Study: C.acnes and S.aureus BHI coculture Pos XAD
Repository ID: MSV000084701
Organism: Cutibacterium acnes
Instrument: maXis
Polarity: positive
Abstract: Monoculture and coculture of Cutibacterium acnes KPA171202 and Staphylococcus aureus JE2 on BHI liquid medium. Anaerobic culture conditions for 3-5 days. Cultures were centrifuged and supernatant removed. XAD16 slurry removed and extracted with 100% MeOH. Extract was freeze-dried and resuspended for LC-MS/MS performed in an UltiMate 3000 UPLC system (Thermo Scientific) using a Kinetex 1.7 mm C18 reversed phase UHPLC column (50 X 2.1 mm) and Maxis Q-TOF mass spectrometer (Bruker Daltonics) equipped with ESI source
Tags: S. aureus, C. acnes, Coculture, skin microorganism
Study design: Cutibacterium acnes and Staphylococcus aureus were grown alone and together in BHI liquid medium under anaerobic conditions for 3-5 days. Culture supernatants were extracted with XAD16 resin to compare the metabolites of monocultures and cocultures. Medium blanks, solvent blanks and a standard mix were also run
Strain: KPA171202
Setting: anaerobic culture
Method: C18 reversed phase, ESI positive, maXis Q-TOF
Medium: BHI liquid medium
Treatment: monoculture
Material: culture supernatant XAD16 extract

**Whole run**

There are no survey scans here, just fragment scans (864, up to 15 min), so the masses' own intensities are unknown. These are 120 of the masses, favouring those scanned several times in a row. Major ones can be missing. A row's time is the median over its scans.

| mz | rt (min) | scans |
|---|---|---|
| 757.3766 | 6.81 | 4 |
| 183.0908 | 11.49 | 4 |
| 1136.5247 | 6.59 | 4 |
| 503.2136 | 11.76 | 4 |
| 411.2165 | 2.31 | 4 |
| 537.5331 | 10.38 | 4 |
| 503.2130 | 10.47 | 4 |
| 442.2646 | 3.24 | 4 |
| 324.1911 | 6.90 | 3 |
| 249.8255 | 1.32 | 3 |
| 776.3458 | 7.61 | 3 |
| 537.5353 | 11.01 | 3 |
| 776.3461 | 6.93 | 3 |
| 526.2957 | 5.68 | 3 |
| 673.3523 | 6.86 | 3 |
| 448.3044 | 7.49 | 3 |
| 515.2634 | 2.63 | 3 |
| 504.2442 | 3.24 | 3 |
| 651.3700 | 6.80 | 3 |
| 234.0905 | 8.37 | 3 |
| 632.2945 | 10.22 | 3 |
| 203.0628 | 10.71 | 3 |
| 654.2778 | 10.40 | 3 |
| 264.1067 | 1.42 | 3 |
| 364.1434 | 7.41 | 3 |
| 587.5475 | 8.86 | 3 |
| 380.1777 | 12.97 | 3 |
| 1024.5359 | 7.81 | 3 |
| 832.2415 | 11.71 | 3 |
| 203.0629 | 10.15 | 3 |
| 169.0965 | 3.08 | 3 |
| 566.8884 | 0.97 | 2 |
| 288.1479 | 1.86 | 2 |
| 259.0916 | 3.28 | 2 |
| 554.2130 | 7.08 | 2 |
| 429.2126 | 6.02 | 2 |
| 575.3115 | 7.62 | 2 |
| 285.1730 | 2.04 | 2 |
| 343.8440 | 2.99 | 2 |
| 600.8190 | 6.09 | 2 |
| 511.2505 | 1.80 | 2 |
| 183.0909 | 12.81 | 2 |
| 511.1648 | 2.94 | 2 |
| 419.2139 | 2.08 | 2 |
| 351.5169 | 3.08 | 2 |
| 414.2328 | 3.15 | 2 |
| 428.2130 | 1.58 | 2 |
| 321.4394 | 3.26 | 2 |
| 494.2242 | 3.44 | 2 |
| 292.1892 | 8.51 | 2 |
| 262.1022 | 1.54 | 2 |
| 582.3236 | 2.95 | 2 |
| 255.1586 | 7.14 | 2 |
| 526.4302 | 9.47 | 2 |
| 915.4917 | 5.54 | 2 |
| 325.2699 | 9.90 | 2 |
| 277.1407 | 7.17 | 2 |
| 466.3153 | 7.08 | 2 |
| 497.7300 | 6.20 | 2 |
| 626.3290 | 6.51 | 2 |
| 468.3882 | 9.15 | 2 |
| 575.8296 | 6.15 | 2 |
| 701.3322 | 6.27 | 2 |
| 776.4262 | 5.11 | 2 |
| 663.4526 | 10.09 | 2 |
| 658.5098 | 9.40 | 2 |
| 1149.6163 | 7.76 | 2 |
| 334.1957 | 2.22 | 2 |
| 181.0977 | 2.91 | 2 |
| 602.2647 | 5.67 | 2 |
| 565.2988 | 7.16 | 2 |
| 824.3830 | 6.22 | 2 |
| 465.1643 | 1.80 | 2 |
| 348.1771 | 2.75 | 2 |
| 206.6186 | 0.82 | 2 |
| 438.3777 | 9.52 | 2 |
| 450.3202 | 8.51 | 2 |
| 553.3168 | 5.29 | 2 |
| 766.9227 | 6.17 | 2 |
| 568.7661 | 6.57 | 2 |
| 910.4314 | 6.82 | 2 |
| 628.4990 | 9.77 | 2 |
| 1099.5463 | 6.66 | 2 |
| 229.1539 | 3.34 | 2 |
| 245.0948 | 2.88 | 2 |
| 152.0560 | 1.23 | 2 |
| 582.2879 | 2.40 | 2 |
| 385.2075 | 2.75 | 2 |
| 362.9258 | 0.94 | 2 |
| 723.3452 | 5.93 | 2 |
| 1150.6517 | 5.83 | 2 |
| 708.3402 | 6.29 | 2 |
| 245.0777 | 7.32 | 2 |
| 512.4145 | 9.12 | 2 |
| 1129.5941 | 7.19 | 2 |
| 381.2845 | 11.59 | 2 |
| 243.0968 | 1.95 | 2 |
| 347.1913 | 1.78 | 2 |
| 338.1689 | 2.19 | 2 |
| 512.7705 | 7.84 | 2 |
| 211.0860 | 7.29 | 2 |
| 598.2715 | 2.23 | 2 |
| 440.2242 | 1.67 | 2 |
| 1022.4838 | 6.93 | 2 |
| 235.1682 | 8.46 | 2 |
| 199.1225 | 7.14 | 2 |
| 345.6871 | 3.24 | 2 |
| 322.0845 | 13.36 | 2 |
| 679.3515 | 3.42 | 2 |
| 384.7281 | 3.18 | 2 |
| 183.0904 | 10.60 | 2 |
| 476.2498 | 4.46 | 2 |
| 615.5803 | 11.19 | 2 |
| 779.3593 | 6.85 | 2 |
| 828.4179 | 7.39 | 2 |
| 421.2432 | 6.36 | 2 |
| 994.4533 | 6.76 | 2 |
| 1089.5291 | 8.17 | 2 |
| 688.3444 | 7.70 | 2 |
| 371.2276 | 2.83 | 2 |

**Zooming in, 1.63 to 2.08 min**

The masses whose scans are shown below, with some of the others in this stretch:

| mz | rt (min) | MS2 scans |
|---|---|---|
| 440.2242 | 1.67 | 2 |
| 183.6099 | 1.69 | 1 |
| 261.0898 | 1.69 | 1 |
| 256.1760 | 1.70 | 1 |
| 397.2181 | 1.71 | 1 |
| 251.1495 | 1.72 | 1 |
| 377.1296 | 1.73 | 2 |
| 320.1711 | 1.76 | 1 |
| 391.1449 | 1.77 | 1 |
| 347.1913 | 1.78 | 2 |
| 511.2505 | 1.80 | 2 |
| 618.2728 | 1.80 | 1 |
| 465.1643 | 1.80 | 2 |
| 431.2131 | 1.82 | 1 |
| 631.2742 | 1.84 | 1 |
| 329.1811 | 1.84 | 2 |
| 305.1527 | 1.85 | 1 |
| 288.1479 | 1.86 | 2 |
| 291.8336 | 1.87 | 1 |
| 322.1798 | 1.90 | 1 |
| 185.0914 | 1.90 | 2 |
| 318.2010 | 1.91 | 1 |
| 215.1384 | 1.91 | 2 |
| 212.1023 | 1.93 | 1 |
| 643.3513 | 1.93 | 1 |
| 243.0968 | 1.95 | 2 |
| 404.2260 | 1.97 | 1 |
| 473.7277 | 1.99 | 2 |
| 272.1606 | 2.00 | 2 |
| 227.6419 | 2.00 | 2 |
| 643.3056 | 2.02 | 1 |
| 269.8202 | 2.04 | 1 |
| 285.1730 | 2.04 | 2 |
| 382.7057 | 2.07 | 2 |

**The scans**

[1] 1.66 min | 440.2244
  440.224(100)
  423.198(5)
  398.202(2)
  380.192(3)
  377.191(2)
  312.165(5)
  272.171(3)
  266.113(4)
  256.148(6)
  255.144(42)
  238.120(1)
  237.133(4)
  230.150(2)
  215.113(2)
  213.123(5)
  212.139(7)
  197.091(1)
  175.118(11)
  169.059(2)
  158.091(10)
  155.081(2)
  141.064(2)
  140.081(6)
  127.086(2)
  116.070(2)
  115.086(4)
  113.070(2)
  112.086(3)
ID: Ion C18H30N7O6+, likely [M+H]+ of C18H29N7O6; structure open. Likely class: Polypeptides.
Candidates for C18H29N7O6 [M+H]+, with the chance of each: N=C(N)NCCCC(NC(=O)C1CCCN1C(=O)CNC(=O)C1CCC(=O)N1)C(=O)O (in silico): 0.16; none of these: 0.84

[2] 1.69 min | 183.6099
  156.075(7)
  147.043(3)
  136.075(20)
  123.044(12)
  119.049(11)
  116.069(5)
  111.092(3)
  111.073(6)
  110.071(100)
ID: Unassigned.

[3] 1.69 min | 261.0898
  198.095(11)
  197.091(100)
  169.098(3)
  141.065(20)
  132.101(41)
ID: Ion C10H17N2O4S+, likely [M+H]+ of C10H16N2O4S; structure open.

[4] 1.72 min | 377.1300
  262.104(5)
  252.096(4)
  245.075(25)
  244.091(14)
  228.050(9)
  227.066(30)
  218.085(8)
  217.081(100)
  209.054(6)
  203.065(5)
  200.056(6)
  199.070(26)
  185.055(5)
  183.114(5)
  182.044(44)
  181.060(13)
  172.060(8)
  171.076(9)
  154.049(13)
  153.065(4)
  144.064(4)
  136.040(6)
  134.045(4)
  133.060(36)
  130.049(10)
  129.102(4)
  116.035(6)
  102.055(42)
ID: Tentatively Asp-Glu-Asn, NC(=O)CC(NC(=O)C(CCC(=O)O)NC(=O)C(N)CC(=O)O)C(=O)O or a related isomer (C13H20N4O9, [M+H]+).

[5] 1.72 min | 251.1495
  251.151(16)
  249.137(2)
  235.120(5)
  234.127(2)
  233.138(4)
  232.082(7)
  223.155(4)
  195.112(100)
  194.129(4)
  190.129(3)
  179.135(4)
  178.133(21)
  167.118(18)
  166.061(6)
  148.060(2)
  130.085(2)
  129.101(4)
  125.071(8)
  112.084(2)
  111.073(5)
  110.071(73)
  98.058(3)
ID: Ion C12H19N4O2+, likely [M+H]+ of C12H18N4O2; structure open. Likely class: Carboxylic acids and derivatives.
Candidates for C12H18N4O2 [M+H]+, with the chance of each: Cyclo(histidyl-leucyl), CC(C)CC1NC(=O)C(Cc2cnc[nH]2)NC1=O: 0.37; none of these: 0.63

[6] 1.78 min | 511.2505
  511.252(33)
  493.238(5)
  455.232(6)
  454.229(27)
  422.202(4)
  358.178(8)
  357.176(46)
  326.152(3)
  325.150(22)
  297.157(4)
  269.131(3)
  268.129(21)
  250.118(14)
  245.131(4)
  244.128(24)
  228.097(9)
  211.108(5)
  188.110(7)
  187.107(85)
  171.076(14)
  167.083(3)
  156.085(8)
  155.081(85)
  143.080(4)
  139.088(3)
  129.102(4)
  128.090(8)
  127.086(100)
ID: Tentatively CC(NC(=O)C1CCCN1C(=O)CNC(=O)C1CC(O)CN1C(=O)C1CCCN1C(=O)CN)C(=O)O or a related isomer (C22H34N6O8, [M+H]+). Likely class: Polypeptides.

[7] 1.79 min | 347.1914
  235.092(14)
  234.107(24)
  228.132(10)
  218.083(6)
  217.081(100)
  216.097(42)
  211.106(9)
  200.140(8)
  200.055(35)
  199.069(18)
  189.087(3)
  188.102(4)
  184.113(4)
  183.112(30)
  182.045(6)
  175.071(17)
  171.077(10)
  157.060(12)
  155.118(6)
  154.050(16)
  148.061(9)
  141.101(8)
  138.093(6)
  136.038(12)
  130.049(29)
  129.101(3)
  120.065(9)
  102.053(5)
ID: Ion C14H27N4O6+, likely [M+H]+ of C14H26N4O6; structure open. Likely class: Polypeptides.
Candidates for C14H26N4O6 [M+H]+, with the chance of each: Ile-Asn-Thr, CCC(C)C(N)C(=O)NC(CC(N)=O)C(=O)NC(C(=O)O)C(C)O: 0.10; Leu-Asn-Thr, CC(C)CC(N)C(=O)NC(CC(N)=O)C(=O)NC(C(=O)O)C(C)O: 0.08; none of these: 0.82

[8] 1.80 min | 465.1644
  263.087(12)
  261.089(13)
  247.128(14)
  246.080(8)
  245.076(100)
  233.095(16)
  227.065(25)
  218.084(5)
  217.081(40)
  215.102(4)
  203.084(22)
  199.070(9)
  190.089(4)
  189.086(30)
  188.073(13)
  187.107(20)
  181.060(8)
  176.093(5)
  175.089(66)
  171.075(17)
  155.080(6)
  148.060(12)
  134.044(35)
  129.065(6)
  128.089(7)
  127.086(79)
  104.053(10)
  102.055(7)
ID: Ion C17H29N4O9S+, likely [M+H]+ of C17H28N4O9S; structure open. Likely class: Polypeptides.
Candidates for C17H28N4O9S [M+H]+, with the chance of each: CSCCC(NC(=O)C(C)N)C(=O)NC(CCC(=O)O)C(=O)NC(CC(=O)O)C(=O)O (in silico): 0.22; none of these: 0.78

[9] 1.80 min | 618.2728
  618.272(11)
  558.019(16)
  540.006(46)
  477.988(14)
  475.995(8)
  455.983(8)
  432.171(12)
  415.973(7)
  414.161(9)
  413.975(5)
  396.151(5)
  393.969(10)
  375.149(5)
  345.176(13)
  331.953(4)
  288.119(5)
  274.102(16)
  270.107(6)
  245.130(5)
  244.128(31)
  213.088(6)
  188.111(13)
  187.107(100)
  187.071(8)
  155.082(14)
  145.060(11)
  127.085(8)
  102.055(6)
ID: Small ions: 145.060 C5H9N2O3+, 102.055 C4H8NO2+.

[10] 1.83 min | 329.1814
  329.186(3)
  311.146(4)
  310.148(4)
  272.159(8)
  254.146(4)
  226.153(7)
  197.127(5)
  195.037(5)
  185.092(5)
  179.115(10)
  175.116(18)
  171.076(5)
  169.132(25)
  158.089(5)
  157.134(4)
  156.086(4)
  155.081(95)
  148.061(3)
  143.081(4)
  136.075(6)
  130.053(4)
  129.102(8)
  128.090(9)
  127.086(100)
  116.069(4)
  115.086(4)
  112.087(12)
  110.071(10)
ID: Ion C14H25N4O5+, likely [M+H]+ of C14H24N4O5; structure open.
Candidates for C14H24N4O5 [M+H]+, with the chance of each: CC(C)C(NC(=O)C1CCCN1C(=O)CN)C(=O)NCC(=O)O (in silico): 0.17; none of these: 0.83

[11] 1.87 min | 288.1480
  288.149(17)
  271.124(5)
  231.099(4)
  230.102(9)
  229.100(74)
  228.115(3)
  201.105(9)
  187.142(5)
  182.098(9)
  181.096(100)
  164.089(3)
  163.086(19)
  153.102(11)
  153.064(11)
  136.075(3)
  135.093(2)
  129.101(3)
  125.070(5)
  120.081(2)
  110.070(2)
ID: Ion C11H22N5O2S+, likely [M+H]+ of C11H21N5O2S; structure open.
Candidates for C11H21N5O2S [M+H]+, with the chance of each: CSCCC1NC(=O)C(CCCNC(=N)N)NC1=O (in silico): 0.20; none of these: 0.80

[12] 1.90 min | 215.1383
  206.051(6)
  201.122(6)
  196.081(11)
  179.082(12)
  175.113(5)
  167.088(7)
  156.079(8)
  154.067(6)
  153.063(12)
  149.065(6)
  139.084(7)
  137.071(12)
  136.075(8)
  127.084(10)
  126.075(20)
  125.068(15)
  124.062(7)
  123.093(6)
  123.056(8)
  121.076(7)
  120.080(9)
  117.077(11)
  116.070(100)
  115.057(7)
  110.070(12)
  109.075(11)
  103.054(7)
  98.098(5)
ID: Composition C10H19N2O3+; not identified further. Likely class: Carboxylic acids and derivatives. Possibly formed in the source.

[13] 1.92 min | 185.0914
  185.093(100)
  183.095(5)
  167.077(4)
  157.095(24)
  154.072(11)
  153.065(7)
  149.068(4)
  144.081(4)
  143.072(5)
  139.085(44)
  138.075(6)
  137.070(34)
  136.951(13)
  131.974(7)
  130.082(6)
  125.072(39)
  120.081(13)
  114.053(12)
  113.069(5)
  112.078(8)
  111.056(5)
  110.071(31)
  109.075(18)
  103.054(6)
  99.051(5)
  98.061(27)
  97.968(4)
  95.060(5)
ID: Losses from the precursor: CH4O to 153.065, CH2O2 to 139.085. Ion C8H13N2O3+, likely [M+H]+ of C8H12N2O3; structure open.

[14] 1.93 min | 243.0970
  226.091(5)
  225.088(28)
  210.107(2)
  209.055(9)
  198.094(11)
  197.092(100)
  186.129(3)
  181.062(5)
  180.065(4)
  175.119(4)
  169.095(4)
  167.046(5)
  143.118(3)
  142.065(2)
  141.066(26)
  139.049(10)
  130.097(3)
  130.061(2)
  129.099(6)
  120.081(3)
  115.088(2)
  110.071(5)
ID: Losses from the precursor: CH2O2 to 197.092. Ion C10H15N2O5+, likely [M+H]+ of C10H14N2O5; structure open. A better scan would help confirm this.

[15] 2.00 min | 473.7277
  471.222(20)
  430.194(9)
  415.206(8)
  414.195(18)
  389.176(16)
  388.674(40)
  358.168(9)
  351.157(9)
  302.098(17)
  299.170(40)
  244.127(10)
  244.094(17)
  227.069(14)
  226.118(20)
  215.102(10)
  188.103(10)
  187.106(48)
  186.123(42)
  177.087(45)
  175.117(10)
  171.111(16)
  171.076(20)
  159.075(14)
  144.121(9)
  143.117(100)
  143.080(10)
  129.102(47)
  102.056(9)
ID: Small ions: 171.076 C7H11N2O3+, 143.080 C6H11N2O2+, 129.102 C6H13N2O+.

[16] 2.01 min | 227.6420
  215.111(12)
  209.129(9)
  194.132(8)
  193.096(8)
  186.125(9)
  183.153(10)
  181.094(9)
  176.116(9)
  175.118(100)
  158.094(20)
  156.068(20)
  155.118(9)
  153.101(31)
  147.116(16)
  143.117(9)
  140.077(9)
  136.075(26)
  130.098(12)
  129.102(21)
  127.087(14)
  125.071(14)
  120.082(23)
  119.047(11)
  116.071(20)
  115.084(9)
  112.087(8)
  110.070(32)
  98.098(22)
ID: No annotation.

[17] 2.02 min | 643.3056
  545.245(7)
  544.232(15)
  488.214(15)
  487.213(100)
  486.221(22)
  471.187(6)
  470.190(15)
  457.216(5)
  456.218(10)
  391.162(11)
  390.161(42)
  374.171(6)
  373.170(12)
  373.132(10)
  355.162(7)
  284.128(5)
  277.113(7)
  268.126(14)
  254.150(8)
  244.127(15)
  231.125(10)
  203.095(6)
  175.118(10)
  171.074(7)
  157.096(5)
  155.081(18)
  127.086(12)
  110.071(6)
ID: Small ions: 157.096 C7H13N2O2+, 155.081 C7H11N2O2+, 110.071 C5H8N3+.

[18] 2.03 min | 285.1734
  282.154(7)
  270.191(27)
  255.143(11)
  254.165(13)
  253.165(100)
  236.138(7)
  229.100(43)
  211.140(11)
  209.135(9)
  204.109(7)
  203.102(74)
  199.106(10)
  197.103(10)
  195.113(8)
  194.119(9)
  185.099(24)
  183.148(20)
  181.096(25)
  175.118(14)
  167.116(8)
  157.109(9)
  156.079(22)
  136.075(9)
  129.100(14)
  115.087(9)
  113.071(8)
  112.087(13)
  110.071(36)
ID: Small ions: 136.075 C8H10NO+, 113.071 C5H9N2O+.

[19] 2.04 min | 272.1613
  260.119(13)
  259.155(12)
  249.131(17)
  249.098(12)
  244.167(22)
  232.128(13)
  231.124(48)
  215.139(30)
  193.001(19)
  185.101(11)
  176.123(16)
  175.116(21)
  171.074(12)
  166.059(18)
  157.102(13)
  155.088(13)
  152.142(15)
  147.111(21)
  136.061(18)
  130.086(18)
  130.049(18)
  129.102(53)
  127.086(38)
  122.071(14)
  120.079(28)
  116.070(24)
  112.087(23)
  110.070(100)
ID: Losses from the precursor: CO to 244.167. Small ions: 130.086 C6H12NO2+, 130.049 C5H8NO3+, 129.102 C6H13N2O+, 127.086 C6H11N2O+, 116.070 C5H10NO2+.

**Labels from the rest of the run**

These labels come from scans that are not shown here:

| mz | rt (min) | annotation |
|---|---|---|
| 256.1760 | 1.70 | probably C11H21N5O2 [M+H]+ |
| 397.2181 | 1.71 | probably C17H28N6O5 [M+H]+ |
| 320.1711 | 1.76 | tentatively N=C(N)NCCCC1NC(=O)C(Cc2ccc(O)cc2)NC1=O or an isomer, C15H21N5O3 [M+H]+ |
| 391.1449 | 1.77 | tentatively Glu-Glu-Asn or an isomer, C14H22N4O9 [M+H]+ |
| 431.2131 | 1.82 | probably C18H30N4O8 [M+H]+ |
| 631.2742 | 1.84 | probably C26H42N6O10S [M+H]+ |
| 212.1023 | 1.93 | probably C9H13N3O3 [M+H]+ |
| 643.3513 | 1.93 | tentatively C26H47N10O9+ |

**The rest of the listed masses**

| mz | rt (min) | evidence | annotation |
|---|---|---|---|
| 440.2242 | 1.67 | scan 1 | probably C18H29N7O6 [M+H]+ |
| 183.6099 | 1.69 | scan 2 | unknown |
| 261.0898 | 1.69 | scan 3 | probably C10H16N2O4S [M+H]+ |
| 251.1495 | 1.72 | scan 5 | probably C12H18N4O2 [M+H]+ |
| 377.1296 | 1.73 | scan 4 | tentatively Asp-Glu-Asn or an isomer, C13H20N4O9 [M+H]+ |
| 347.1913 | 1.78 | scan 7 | probably C14H26N4O6 [M+H]+ |
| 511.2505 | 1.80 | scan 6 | tentatively CC(NC(=O)C1CCCN1C(=O)CNC(=O)C1CC(O)CN1C(=O)C1CCCN1C(=O)CN)C(=O)O or an isomer, C22H34N6O8 [M+H]+ |
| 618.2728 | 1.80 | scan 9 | unknown |
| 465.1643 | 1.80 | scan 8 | probably C17H28N4O9S [M+H]+ |
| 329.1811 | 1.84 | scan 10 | probably C14H24N4O5 [M+H]+ |
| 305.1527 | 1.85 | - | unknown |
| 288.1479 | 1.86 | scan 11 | probably C11H21N5O2S [M+H]+ |
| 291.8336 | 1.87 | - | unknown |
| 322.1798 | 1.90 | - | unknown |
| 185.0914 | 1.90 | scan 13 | probably C8H12N2O3 [M+H]+ |
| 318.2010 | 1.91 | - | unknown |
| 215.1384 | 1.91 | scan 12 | C10H19N2O3+ |
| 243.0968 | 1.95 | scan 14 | probably C10H14N2O5 [M+H]+ |
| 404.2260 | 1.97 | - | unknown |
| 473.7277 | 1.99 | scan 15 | unknown |
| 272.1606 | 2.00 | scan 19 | unknown |
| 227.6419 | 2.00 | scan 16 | unknown |
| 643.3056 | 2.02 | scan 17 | unknown |
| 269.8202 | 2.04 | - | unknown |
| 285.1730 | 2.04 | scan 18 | unknown |
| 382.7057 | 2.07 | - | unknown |